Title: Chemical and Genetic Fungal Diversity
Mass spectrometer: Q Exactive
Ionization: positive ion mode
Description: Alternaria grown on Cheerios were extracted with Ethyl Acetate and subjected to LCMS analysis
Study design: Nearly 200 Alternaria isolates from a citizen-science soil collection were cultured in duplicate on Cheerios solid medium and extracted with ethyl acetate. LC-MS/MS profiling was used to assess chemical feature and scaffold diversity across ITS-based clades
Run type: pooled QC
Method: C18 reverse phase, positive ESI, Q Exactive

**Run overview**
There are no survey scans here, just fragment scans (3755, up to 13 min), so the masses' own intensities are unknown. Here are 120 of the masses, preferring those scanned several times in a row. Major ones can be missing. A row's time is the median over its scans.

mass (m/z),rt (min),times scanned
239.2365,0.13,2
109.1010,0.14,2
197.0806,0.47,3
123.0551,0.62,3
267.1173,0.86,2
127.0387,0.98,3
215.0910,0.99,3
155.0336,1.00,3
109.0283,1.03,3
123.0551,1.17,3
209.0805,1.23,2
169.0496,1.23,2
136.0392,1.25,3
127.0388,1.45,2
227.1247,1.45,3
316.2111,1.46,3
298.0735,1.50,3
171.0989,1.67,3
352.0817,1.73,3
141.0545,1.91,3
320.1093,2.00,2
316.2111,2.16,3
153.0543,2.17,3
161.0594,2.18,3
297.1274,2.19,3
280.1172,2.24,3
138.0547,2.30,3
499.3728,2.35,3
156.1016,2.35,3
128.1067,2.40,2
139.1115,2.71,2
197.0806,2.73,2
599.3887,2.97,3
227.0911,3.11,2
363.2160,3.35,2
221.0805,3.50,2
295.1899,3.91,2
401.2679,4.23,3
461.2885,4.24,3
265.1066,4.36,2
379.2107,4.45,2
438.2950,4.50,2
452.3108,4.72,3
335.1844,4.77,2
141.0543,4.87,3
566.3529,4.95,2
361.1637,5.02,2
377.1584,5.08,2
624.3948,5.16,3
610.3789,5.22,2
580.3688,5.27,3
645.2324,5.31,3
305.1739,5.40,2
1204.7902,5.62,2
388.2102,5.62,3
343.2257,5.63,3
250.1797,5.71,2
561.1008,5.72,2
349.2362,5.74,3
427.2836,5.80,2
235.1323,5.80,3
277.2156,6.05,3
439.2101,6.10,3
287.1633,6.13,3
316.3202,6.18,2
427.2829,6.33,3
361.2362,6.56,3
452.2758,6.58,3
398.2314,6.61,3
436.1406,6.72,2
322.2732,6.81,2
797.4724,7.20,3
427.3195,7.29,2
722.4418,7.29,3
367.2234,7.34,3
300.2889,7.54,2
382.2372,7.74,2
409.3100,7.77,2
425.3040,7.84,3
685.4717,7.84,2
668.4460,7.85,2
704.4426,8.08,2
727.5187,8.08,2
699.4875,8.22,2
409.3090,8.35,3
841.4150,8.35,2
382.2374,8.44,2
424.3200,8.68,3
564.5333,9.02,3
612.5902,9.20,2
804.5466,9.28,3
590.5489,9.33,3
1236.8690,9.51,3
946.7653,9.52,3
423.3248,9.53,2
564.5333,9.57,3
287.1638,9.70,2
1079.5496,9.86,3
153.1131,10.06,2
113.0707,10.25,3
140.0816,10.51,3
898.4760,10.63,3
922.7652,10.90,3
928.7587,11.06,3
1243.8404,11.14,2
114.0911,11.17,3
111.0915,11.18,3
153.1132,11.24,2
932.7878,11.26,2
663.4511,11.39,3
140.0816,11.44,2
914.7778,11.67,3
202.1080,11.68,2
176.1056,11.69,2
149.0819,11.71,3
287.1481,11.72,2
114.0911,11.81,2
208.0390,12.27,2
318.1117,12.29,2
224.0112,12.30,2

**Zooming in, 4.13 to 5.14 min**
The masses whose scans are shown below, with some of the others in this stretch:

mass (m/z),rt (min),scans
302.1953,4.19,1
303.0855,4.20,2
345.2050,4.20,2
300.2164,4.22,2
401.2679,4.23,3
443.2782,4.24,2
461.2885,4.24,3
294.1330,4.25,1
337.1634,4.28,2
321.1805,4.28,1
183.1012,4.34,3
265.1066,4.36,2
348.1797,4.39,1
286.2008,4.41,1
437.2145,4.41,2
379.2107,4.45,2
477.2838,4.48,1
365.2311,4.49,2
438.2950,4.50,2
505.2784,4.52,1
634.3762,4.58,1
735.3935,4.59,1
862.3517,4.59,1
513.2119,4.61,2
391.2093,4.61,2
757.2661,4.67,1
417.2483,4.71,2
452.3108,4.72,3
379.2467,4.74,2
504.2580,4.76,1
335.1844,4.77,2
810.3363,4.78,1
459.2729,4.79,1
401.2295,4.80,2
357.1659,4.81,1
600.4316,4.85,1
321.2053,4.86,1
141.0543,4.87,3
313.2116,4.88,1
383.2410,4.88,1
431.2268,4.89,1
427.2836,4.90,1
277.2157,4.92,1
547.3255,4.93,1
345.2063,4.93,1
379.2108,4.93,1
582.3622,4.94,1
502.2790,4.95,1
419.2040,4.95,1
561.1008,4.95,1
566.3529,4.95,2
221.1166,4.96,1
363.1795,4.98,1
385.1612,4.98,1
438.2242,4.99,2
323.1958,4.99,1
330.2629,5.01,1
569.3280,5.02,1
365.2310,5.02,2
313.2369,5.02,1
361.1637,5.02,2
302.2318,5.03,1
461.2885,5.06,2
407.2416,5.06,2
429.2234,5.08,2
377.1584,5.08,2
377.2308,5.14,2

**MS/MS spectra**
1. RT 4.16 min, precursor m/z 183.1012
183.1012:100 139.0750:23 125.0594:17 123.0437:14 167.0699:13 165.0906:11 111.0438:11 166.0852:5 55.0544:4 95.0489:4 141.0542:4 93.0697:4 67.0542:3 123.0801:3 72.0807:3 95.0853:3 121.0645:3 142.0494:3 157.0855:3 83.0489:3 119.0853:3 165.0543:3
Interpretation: C10H15O3+; most likely C10H14O3 as [M+H]+. No structure assigned.
Annotated peaks:
  m/z 183.1012 precursor
  m/z 167.0699 C9H11O3+
  m/z 165.0906 C10H13O2+
  m/z 157.0855 C8H13O3+
  m/z 141.0542 C7H9O3+
  m/z 139.0750 C8H11O2+
  m/z 125.0594 C7H9O2+
  m/z 123.0801 C8H11O+
  m/z 123.0437 C7H7O2+
  m/z 121.0645 C8H9O+
  m/z 119.0853 C9H11+
  m/z 111.0438 C6H7O2+
  m/z 95.0853 C7H11+
  m/z 95.0489 C6H7O+
  m/z 93.0697 C7H9+
  m/z 83.0489 C5H7O+
  m/z 67.0542 C5H7+
  m/z 55.0544 C4H7+

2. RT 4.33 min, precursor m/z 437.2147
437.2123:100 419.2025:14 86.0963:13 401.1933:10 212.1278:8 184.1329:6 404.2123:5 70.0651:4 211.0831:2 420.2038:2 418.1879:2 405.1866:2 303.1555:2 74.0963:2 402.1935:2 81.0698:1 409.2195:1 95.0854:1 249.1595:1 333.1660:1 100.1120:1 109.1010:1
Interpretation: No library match. No confident formula. Losses from the precursor: CO to 409.2195, 2 H2O to 401.1933. Small ions: 109.1010 C8H13+, 100.1120 C6H14N+, 95.0854 C7H11+, 86.0963 C5H12N+, 81.0698 C6H9+, 74.0963 C4H12N+, 70.0651 C4H8N+. Commonly read as 86.0963 (leucine or isoleucine immonium), 70.0651 (proline immonium), though other structures fit.

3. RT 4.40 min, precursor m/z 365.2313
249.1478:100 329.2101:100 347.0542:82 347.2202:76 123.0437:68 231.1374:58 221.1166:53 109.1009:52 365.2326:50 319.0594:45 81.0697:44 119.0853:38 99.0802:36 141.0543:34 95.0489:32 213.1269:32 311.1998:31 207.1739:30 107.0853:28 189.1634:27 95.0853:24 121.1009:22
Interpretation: C21H33O5+; most likely C21H32O5 as [M+H]+. No structure assigned. Likely class: Prenol lipids.
Annotated peaks:
  m/z 365.2326 precursor
  m/z 347.2202 C21H31O4+
  m/z 329.2101 C21H29O3+
  m/z 311.1998 C21H27O2+
  m/z 249.1478 C15H21O3+
  m/z 231.1374 C15H19O2+
  m/z 221.1166 C13H17O3+
  m/z 207.1739 C14H23O+
  m/z 189.1634 C14H21+
  m/z 141.0543 C7H9O3+
  m/z 123.0437 C7H7O2+
  m/z 121.1009 C9H13+
  m/z 119.0853 C9H11+
  m/z 109.1009 C8H13+
  m/z 107.0853 C8H11+
  m/z 99.0802 C6H11O+
  m/z 95.0853 C7H11+
  m/z 95.0489 C6H7O+
  m/z 81.0697 C6H9+

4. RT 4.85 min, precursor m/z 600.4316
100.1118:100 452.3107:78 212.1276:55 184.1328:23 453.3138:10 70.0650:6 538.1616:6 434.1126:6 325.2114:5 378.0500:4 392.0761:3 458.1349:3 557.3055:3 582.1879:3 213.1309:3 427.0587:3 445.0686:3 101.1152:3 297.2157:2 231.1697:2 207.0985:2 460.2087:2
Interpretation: C30H58N5O7+; most likely C30H54N4O7 as [M+NH4]+. No structure assigned. Likely class: Carboxylic acids and derivatives.
Annotated peaks:
  m/z 452.3107 C24H42N3O5+
  m/z 325.2114 C17H29N2O4+
  m/z 212.1276 C11H18NO3+
  m/z 184.1328 C10H18NO2+
  m/z 100.1118 C6H14N+
  m/z 70.0650 C4H8N+

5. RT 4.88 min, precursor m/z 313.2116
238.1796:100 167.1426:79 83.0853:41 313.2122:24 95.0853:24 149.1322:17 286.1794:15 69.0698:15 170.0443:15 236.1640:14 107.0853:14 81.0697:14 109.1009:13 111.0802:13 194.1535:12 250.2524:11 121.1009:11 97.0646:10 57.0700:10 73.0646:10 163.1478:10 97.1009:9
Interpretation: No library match. Tentative formulas, best first: C16H29N2O4+ 0.56. The first would be C16H28N2O4 as [M+H]+. Assuming C16H29N2O4+: fragment formulas: 238.1796 C14H24NO2+, 236.1640 C14H22NO2+, 194.1535 C12H20NO+, 170.0443 C7H8NO4+, 167.1426 C11H19O+, 163.1478 C12H19+, 149.1322 C11H17+, 121.1009 C9H13+, 111.0802 C7H11O+, 109.1009 C8H13+, 107.0853 C8H11+, 97.1009 C7H13+, 97.0646 C6H9O+, 95.0853 C7H11+, 83.0853 C6H11+, 81.0697 C6H9+, 73.0646 C4H9O+, 69.0698 C5H9+, 57.0700 C4H9+. Losses from the precursor: C2H5NO2 to 238.1796.

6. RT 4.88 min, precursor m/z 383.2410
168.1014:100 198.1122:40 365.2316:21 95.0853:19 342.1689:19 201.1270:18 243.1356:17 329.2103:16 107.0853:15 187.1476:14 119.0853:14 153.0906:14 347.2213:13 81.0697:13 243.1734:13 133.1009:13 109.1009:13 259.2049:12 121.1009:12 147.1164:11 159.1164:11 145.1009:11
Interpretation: C21H35O6+; most likely C21H34O6 as [M+H]+. No structure assigned. A better scan would help confirm this.
Annotated peaks:
  m/z 365.2316 C21H33O5+
  m/z 347.2213 C21H31O4+
  m/z 329.2103 C21H29O3+
  m/z 259.2049 C18H27O+
  m/z 201.1270 C14H17O+
  m/z 187.1476 C14H19+
  m/z 159.1164 C12H15+
  m/z 153.0906 C9H13O2+
  m/z 147.1164 C11H15+
  m/z 145.1009 C11H13+
  m/z 133.1009 C10H13+
  m/z 121.1009 C9H13+
  m/z 119.0853 C9H11+
  m/z 109.1009 C8H13+
  m/z 107.0853 C8H11+
  m/z 95.0853 C7H11+
  m/z 81.0697 C6H9+

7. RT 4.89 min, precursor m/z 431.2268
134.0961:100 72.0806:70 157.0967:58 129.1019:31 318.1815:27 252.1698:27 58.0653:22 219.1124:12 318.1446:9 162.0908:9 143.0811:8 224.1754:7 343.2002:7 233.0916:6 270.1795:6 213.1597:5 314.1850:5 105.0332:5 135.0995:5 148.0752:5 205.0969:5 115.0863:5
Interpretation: Ion formula probably C22H31N4O5+.
Annotated peaks:
  m/z 343.2002 C20H27N2O3+
  m/z 318.1446 C16H20N3O4+
  m/z 314.1850 C18H24N3O2+
  m/z 252.1698 C13H22N3O2+
  m/z 233.0916 C12H13N2O3+
  m/z 224.1754 C12H22N3O+
  m/z 219.1124 C12H15N2O2+
  m/z 213.1597 C11H21N2O2+
  m/z 205.0969 C11H13N2O2+
  m/z 162.0908 C10H12NO+
  m/z 157.0967 C7H13N2O2+
  m/z 148.0752 C9H10NO+
  m/z 143.0811 C6H11N2O2+
  m/z 134.0961 C9H12N+
  m/z 129.1019 C6H13N2O+
  m/z 115.0863 C5H11N2O+
  m/z 105.0332 C7H5O+
  m/z 72.0806 C4H10N+
  m/z 58.0653 C3H8N+

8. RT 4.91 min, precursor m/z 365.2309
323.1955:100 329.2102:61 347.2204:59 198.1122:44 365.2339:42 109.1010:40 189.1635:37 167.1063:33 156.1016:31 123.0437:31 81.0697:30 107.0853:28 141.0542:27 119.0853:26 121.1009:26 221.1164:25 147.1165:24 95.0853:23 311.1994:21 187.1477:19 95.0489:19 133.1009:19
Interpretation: C21H33O5+; most likely C21H32O5 as [M+H]+. No structure assigned.
Annotated peaks:
  m/z 365.2339 precursor
  m/z 347.2204 C21H31O4+
  m/z 329.2102 C21H29O3+
  m/z 311.1994 C21H27O2+
  m/z 221.1164 C13H17O3+
  m/z 189.1635 C14H21+
  m/z 187.1477 C14H19+
  m/z 167.1063 C10H15O2+
  m/z 147.1165 C11H15+
  m/z 141.0542 C7H9O3+
  m/z 133.1009 C10H13+
  m/z 123.0437 C7H7O2+
  m/z 121.1009 C9H13+
  m/z 119.0853 C9H11+
  m/z 109.1010 C8H13+
  m/z 107.0853 C8H11+
  m/z 95.0853 C7H11+
  m/z 95.0489 C6H7O+
  m/z 81.0697 C6H9+

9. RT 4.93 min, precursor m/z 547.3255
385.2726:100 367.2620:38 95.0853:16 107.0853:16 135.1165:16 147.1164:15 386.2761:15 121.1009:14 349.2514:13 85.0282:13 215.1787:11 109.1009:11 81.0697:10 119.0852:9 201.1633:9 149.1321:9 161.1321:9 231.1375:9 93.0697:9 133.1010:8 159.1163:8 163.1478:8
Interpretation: C31H47O8+; most likely C31H46O8 as [M+H]+. No structure assigned.
Annotated peaks:
  m/z 385.2726 C25H37O3+
  m/z 367.2620 C25H35O2+
  m/z 349.2514 C25H33O+
  m/z 231.1375 C15H19O2+
  m/z 215.1787 C16H23+
  m/z 201.1633 C15H21+
  m/z 163.1478 C12H19+
  m/z 161.1321 C12H17+
  m/z 159.1163 C12H15+
  m/z 149.1321 C11H17+
  m/z 147.1164 C11H15+
  m/z 135.1165 C10H15+
  m/z 133.1010 C10H13+
  m/z 121.1009 C9H13+
  m/z 119.0852 C9H11+
  m/z 109.1009 C8H13+
  m/z 107.0853 C8H11+
  m/z 95.0853 C7H11+
  m/z 93.0697 C7H9+
  m/z 85.0282 C4H5O2+
  m/z 81.0697 C6H9+

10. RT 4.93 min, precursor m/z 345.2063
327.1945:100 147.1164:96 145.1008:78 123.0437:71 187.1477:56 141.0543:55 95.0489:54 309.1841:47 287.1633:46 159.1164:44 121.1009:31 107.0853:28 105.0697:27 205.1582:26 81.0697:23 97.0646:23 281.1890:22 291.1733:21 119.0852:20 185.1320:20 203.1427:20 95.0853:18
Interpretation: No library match. Tentative formulas, best first: C21H29O4+ 0.87. Assuming C21H29O4+: assigned product ions: 327.1945 C21H27O3+, 309.1841 C21H25O2+, 291.1733 C21H23O+, 287.1633 C18H23O3+, 281.1890 C20H25O+, 205.1582 C14H21O+, 203.1427 C14H19O+, 187.1477 C14H19+, 185.1320 C14H17+, 159.1164 C12H15+, 147.1164 C11H15+, 145.1008 C11H13+, 141.0543 C7H9O3+, 123.0437 C7H7O2+, 121.1009 C9H13+, 119.0852 C9H11+, 107.0853 C8H11+, 105.0697 C8H9+, 97.0646 C6H9O+, 95.0853 C7H11+, 95.0489 C6H7O+, 81.0697 C6H9+.

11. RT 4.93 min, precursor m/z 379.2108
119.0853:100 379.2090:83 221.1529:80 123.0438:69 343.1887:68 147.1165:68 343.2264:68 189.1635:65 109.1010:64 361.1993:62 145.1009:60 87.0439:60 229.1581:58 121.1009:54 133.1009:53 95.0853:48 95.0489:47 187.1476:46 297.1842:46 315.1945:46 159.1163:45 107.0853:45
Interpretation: The ion is C21H31O6+.
Annotated peaks:
  m/z 379.2090 precursor
  m/z 361.1993 C21H29O5+
  m/z 343.1887 C21H27O4+
  m/z 315.1945 C20H27O3+
  m/z 297.1842 C20H25O2+
  m/z 229.1581 C16H21O+
  m/z 221.1529 C14H21O2+
  m/z 189.1635 C14H21+
  m/z 187.1476 C14H19+
  m/z 159.1163 C12H15+
  m/z 147.1165 C11H15+
  m/z 145.1009 C11H13+
  m/z 133.1009 C10H13+
  m/z 123.0438 C7H7O2+
  m/z 121.1009 C9H13+
  m/z 119.0853 C9H11+
  m/z 109.1010 C8H13+
  m/z 107.0853 C8H11+
  m/z 95.0853 C7H11+
  m/z 95.0489 C6H7O+
  m/z 87.0439 C4H7O2+
Chance of each structure for C21H30O6 [M+H]+:
  Tricycloalterfurene F, CC(=CC1CC2(C)OC3=C(CC2O1)C(=O)C(O)CC3)CCCC(C)C(=O)O 0.07
  Tricycloalterfurene E, CC(=CC1CC2(C)OC3=C(CC2O1)C(=O)CCC3O)CCCC(C)C(=O)O 0.03
  none of these 0.90

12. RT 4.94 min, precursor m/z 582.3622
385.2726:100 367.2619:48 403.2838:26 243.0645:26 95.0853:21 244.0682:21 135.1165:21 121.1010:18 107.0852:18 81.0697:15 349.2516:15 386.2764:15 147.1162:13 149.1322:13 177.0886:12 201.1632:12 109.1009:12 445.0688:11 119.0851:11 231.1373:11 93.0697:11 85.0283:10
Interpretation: C31H52NO9+; most likely C31H48O9 as [M+NH4]+. No structure assigned.
Annotated peaks:
  m/z 403.2838 C25H39O4+
  m/z 385.2726 C25H37O3+
  m/z 243.0645 C14H11O4+
  m/z 231.1373 C15H19O2+
  m/z 201.1632 C15H21+
  m/z 149.1322 C11H17+
  m/z 147.1162 C11H15+
  m/z 135.1165 C10H15+
  m/z 121.1010 C9H13+
  m/z 119.0851 C9H11+
  m/z 109.1009 C8H13+
  m/z 107.0852 C8H11+
  m/z 95.0853 C7H11+
  m/z 93.0697 C7H9+
  m/z 85.0283 C4H5O2+
  m/z 81.0697 C6H9+

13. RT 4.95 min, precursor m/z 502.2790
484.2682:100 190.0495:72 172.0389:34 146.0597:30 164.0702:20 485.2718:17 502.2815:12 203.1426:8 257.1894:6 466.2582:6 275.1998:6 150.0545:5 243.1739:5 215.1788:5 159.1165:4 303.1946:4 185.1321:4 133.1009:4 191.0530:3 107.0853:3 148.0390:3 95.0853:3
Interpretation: The ion is C28H40NO7+.
Annotated peaks:
  m/z 502.2815 precursor
  m/z 484.2682 C28H38NO6+
  m/z 466.2582 C28H36NO5+
  m/z 303.1946 C19H27O3+
  m/z 275.1998 C18H27O2+
  m/z 257.1894 C18H25O+
  m/z 243.1739 C17H23O+
  m/z 215.1788 C16H23+
  m/z 203.1426 C14H19O+
  m/z 190.0495 C10H8NO3+
  m/z 172.0389 C10H6NO2+
  m/z 164.0702 C9H10NO2+
  m/z 159.1165 C12H15+
  m/z 150.0545 C8H8NO2+
  m/z 146.0597 C9H8NO+

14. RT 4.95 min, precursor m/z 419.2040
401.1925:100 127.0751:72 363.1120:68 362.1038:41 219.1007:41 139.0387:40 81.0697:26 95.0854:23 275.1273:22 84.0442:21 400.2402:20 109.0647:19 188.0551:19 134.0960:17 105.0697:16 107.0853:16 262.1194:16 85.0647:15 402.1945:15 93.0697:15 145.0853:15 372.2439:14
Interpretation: C21H32NaO7+; most likely C21H32O7 as [M+Na]+. No structure assigned. A better scan would help confirm this.
Annotated peaks:
  m/z 401.1925 C21H30NaO6+
  m/z 275.1273 C16H19O4+
  m/z 262.1194 C15H18O4+•
  m/z 219.1007 C13H15O3+
  m/z 145.0853 C7H13O3+
  m/z 139.0387 C7H7O3+
  m/z 127.0751 C7H11O2+
  m/z 109.0647 C7H9O+
  m/z 107.0853 C8H11+
  m/z 105.0697 C8H9+
  m/z 95.0854 C7H11+
  m/z 93.0697 C7H9+
  m/z 85.0647 C5H9O+
  m/z 81.0697 C6H9+

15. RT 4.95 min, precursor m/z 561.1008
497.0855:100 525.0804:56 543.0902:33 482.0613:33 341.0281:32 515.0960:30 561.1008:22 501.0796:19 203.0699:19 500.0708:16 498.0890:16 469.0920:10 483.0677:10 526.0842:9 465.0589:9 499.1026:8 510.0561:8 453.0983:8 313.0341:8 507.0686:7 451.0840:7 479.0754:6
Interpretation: C29H21O12+; most likely C29H20O12 as [M+H]+. No structure assigned.
Annotated peaks:
  m/z 561.1008 precursor
  m/z 543.0902 C29H19O11+
  m/z 525.0804 C29H17O10+
  m/z 515.0960 C28H19O10+
  m/z 507.0686 C29H15O9+
  m/z 501.0796 C27H17O10+
  m/z 500.0708 C27H16O10+•
  m/z 499.1026 C28H19O9+
  m/z 497.0855 C28H17O9+
  m/z 482.0613 C27H14O9+•
  m/z 479.0754 C28H15O8+
  m/z 469.0920 C27H17O8+
  m/z 341.0281 C17H9O8+
  m/z 313.0341 C16H9O7+
  m/z 203.0699 C12H11O3+

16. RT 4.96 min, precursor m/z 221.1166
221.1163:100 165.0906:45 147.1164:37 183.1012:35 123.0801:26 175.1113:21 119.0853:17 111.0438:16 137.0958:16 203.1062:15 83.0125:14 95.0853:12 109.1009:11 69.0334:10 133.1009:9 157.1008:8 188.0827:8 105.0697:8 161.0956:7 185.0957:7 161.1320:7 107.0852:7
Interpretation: The ion is C13H17O3+.
Annotated peaks:
  m/z 221.1163 precursor
  m/z 203.1062 C13H15O2+
  m/z 188.0827 C12H12O2+•
  m/z 185.0957 C13H13O+
  m/z 183.1012 C10H15O3+
  m/z 175.1113 C12H15O+
  m/z 165.0906 C10H13O2+
  m/z 161.0956 C11H13O+
  m/z 157.1008 C12H13+
  m/z 147.1164 C11H15+
  m/z 137.0958 C9H13O+
  m/z 133.1009 C10H13+
  m/z 123.0801 C8H11O+
  m/z 119.0853 C9H11+
  m/z 111.0438 C6H7O2+
  m/z 109.1009 C8H13+
  m/z 107.0852 C8H11+
  m/z 105.0697 C8H9+
  m/z 95.0853 C7H11+
  m/z 83.0125 C4H3O2+
  m/z 69.0334 C4H5O+

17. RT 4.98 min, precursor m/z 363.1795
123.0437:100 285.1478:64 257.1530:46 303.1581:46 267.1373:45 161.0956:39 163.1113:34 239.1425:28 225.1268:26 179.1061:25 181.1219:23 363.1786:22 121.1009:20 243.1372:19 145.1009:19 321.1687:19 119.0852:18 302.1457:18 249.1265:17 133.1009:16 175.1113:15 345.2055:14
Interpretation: C20H27O6+; most likely C20H26O6 as [M+H]+. No structure assigned.
Annotated peaks:
  m/z 363.1786 precursor
  m/z 321.1687 C18H25O5+
  m/z 303.1581 C18H23O4+
  m/z 285.1478 C18H21O3+
  m/z 267.1373 C18H19O2+
  m/z 257.1530 C17H21O2+
  m/z 249.1265 C18H17O+
  m/z 243.1372 C16H19O2+
  m/z 239.1425 C17H19O+
  m/z 225.1268 C16H17O+
  m/z 181.1219 C11H17O2+
  m/z 179.1061 C11H15O2+
  m/z 175.1113 C12H15O+
  m/z 163.1113 C11H15O+
  m/z 161.0956 C11H13O+
  m/z 145.1009 C11H13+
  m/z 133.1009 C10H13+
  m/z 123.0437 C7H7O2+
  m/z 121.1009 C9H13+
  m/z 119.0852 C9H11+

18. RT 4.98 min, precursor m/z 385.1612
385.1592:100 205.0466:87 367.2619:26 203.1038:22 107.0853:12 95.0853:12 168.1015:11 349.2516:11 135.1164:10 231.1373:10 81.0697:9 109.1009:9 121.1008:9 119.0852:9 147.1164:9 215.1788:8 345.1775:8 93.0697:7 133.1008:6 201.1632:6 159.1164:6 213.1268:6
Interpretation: Comes out with scan 17, and together they fit one molecule, C20H26O6, as [M+H]+ there and [M+Na]+ here. That would make the ion C20H26NaO6+.
Annotated peaks:
  m/z 385.1592 precursor
  m/z 231.1373 C15H19O2+
  m/z 215.1788 C16H23+
  m/z 213.1268 C15H17O+
  m/z 205.0466 C9H10NaO4+
  m/z 203.1038 C11H16NaO2+
  m/z 201.1632 C15H21+
  m/z 159.1164 C12H15+
  m/z 147.1164 C11H15+
  m/z 135.1164 C10H15+
  m/z 133.1008 C10H13+
  m/z 121.1008 C9H13+
  m/z 119.0852 C9H11+
  m/z 109.1009 C8H13+
  m/z 107.0853 C8H11+
  m/z 95.0853 C7H11+
  m/z 93.0697 C7H9+
  m/z 81.0697 C6H9+

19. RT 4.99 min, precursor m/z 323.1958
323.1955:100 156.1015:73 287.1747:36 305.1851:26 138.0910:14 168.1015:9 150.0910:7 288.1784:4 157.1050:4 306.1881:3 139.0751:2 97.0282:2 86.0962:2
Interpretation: Ion formula probably C17H27N2O4+.
Annotated peaks:
  m/z 323.1955 precursor
  m/z 305.1851 C17H25N2O3+
  m/z 287.1747 C17H23N2O2+
  m/z 168.1015 C9H14NO2+
  m/z 156.1015 C8H14NO2+
  m/z 150.0910 C9H12NO+
  m/z 138.0910 C8H12NO+

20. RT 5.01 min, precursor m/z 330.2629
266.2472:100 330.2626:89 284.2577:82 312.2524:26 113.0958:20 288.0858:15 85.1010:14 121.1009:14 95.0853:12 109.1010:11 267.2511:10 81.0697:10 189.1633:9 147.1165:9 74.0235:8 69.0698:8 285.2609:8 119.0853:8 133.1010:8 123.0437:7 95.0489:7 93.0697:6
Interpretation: C18H36NO4+; most likely C18H35NO4 as [M+H]+. No structure assigned.
Annotated peaks:
  m/z 330.2626 precursor
  m/z 312.2524 C18H34NO3+
  m/z 284.2577 C17H34NO2+
  m/z 266.2472 C17H32NO+
  m/z 147.1165 C11H15+
  m/z 133.1010 C10H13+
  m/z 123.0437 C7H7O2+
  m/z 121.1009 C9H13+
  m/z 119.0853 C9H11+
  m/z 113.0958 C7H13O+
  m/z 109.1010 C8H13+
  m/z 95.0853 C7H11+
  m/z 95.0489 C6H7O+
  m/z 93.0697 C7H9+
  m/z 85.1010 C6H13+
  m/z 81.0697 C6H9+
  m/z 74.0235 C2H4NO2+
  m/z 69.0698 C5H9+
Chance of each structure for C18H35NO4 [M+H]+:
  2-aminooctadecanedioic acid, NC(CCCCCCCCCCCCCCCC(=O)O)C(=O)O 0.19
  none of these 0.81

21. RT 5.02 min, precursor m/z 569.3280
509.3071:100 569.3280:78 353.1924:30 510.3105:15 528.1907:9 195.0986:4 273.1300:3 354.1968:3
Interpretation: C28H50NaO10+; most likely C28H50O10 as [M+Na]+. No structure assigned. Likely class: Prenol lipids.
Annotated peaks:
  m/z 569.3280 precursor
  m/z 509.3071 C26H46NaO8+
  m/z 353.1924 C17H30NaO6+
Chance of each structure for C28H50O10 [M+Na]+:
  Cosmosporaside H, CC(=O)OC(CC(O)C(C)(O)CCC=C(C)C)C(C)=CCOC(C(O)CO)C(O)C(CO)OCC=C(C)C 0.18
  none of these 0.82

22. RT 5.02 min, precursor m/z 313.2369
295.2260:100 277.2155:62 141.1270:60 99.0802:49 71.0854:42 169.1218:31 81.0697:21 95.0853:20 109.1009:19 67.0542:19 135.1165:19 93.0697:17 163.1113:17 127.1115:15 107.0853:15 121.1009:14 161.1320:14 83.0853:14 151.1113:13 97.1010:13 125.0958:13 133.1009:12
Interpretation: Level 3: related to FA 18:2;O, with +O (+15.9949 Da). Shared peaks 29, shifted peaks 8. So [M+H]+ of C18H32O4. Likely change: an extra oxygen (hydroxylated or oxidized form). The formula is firmer than the structure.
Annotated peaks:
  m/z 295.2260 C18H31O3+
  m/z 277.2155 C18H29O2+
  m/z 169.1218 C10H17O2+
  m/z 163.1113 C11H15O+
  m/z 161.1320 C12H17+
  m/z 151.1113 C10H15O+
  m/z 135.1165 C10H15+
  m/z 133.1009 C10H13+
  m/z 127.1115 C8H15O+
  m/z 125.0958 C8H13O+
  m/z 121.1009 C9H13+
  m/z 109.1009 C8H13+
  m/z 107.0853 C8H11+
  m/z 99.0802 C6H11O+
  m/z 97.1010 C7H13+
  m/z 95.0853 C7H11+
  m/z 93.0697 C7H9+
  m/z 83.0853 C6H11+
  m/z 81.0697 C6H9+
  m/z 71.0854 C5H11+
  m/z 67.0542 C5H7+

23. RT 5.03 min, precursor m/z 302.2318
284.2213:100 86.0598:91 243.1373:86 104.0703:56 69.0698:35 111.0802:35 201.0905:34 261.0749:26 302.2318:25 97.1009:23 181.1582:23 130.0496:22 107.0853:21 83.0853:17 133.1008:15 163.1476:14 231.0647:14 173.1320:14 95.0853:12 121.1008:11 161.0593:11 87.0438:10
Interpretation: C16H32NO4+; most likely C16H31NO4 as [M+H]+. No structure assigned.
Annotated peaks:
  m/z 302.2318 precursor
  m/z 284.2213 C16H30NO3+
  m/z 181.1582 C12H21O+
  m/z 173.1320 C13H17+
  m/z 163.1476 C12H19+
  m/z 133.1008 C10H13+
  m/z 130.0496 C5H8NO3+
  m/z 121.1008 C9H13+
  m/z 111.0802 C7H11O+
  m/z 107.0853 C8H11+
  m/z 104.0703 C4H10NO2+
  m/z 97.1009 C7H13+
  m/z 95.0853 C7H11+
  m/z 87.0438 C4H7O2+
  m/z 86.0598 C4H8NO+
  m/z 83.0853 C6H11+
  m/z 69.0698 C5H9+

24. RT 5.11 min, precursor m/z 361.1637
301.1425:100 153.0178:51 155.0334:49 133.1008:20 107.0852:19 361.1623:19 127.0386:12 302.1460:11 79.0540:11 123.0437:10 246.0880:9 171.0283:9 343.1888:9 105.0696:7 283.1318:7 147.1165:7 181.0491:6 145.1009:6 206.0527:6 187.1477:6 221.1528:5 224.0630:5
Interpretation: C20H25O6+; most likely C20H24O6 as [M+H]+. No structure assigned.
Annotated peaks:
  m/z 361.1623 precursor
  m/z 301.1425 C18H21O4+
  m/z 283.1318 C18H19O3+
  m/z 221.1528 C14H21O2+
  m/z 187.1477 C14H19+
  m/z 181.0491 C9H9O4+
  m/z 171.0283 C7H7O5+
  m/z 155.0334 C7H7O4+
  m/z 153.0178 C7H5O4+
  m/z 147.1165 C11H15+
  m/z 145.1009 C11H13+
  m/z 133.1008 C10H13+
  m/z 127.0386 C6H7O3+
  m/z 123.0437 C7H7O2+
  m/z 107.0852 C8H11+
  m/z 105.0696 C8H9+
  m/z 79.0540 C6H7+

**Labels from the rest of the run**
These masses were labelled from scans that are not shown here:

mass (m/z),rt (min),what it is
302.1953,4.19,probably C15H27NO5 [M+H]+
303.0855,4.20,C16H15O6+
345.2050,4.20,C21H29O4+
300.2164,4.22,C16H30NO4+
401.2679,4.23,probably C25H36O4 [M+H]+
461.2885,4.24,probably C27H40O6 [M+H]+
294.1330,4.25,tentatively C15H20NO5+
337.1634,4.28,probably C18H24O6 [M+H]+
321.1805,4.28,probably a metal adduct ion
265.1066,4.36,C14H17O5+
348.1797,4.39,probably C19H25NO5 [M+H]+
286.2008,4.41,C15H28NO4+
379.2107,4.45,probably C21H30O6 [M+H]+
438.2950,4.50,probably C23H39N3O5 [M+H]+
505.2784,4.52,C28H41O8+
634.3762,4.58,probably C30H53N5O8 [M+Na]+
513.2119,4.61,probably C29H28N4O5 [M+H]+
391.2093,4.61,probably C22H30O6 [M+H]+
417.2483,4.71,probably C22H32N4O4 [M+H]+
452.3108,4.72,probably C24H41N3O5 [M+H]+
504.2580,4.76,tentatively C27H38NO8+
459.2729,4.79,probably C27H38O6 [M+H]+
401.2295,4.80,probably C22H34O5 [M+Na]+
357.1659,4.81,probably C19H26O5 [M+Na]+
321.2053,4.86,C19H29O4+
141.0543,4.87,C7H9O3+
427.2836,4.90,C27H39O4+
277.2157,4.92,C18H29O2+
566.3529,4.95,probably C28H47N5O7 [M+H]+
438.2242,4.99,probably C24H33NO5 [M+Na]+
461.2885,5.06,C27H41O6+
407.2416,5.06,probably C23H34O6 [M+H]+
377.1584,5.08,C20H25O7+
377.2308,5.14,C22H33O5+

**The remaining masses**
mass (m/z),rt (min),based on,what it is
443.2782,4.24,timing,probably [M+H-H2O]+ of the molecule that gives 461.2885 (C27H40O6)
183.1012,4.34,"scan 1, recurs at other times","probably C10H14O3 [M+H]+ (perhaps background, or a peak's tail)"
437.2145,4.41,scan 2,not assigned
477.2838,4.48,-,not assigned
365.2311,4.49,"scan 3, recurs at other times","probably C21H32O5 [M+H]+ (perhaps background, or a peak's tail)"
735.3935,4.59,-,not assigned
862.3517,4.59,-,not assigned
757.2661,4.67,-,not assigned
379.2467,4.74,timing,probably [M+H]+ of the molecule that gives 401.2295 (C22H34O5)
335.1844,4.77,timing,probably [M+H]+ of the molecule that gives 357.1659 (C19H26O5)
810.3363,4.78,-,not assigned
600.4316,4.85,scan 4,probably C30H54N4O7 [M+NH4]+
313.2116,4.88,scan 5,not assigned
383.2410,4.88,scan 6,probably C21H34O6 [M+H]+
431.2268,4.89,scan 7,tentatively C22H31N4O5+
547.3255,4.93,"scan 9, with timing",probably [M+H-H2O]+ of the molecule that gives 582.3622 (C31H48O9)
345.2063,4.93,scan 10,not assigned
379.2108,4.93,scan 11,C21H31O6+
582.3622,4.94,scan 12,probably C31H48O9 [M+NH4]+
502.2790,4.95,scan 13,C28H40NO7+
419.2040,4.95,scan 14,probably C21H32O7 [M+Na]+
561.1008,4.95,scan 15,probably C29H20O12 [M+H]+
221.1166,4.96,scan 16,C13H17O3+
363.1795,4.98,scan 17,probably C20H26O6 [M+H]+
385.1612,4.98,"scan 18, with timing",probably [M+Na]+ of the molecule that gives 363.1795 (C20H26O6)
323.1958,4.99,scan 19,tentatively C17H27N2O4+
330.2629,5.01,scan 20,probably C18H35NO4 [M+H]+
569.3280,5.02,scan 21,probably C28H50O10 [M+Na]+
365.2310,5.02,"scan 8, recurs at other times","probably C21H32O5 [M+H]+ (perhaps background, or a peak's tail)"
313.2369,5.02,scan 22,probably C18H32O4 [M+H]+
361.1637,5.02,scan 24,probably C20H24O6 [M+H]+
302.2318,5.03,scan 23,probably C16H31NO4 [M+H]+
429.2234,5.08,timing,probably [M+Na]+ of the molecule that gives 407.2416 (C23H34O6)

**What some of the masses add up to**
- At 4.24 min, 2 masses probably come from one molecule, C27H40O6: 461.2885 [M+H]+ and 443.2782 [M+H-H2O]+.
- At 4.80 min, 2 masses probably come from one molecule, C22H34O5: 401.2295 [M+Na]+ and 379.2467 [M+H]+.
- At 4.81 min, 2 masses probably come from one molecule, C19H26O5: 357.1659 [M+Na]+ and 335.1844 [M+H]+.
- At 4.94 min, 2 masses probably come from one molecule, C31H48O9: 582.3622 [M+NH4]+ and 547.3255 [M+H-H2O]+.
- At 4.98 min, 2 masses probably come from one molecule, C20H26O6: 363.1795 [M+H]+ and 385.1612 [M+Na]+.
- At 5.06 min, 2 masses probably come from one molecule, C23H34O6: 407.2416 [M+H]+ and 429.2234 [M+Na]+.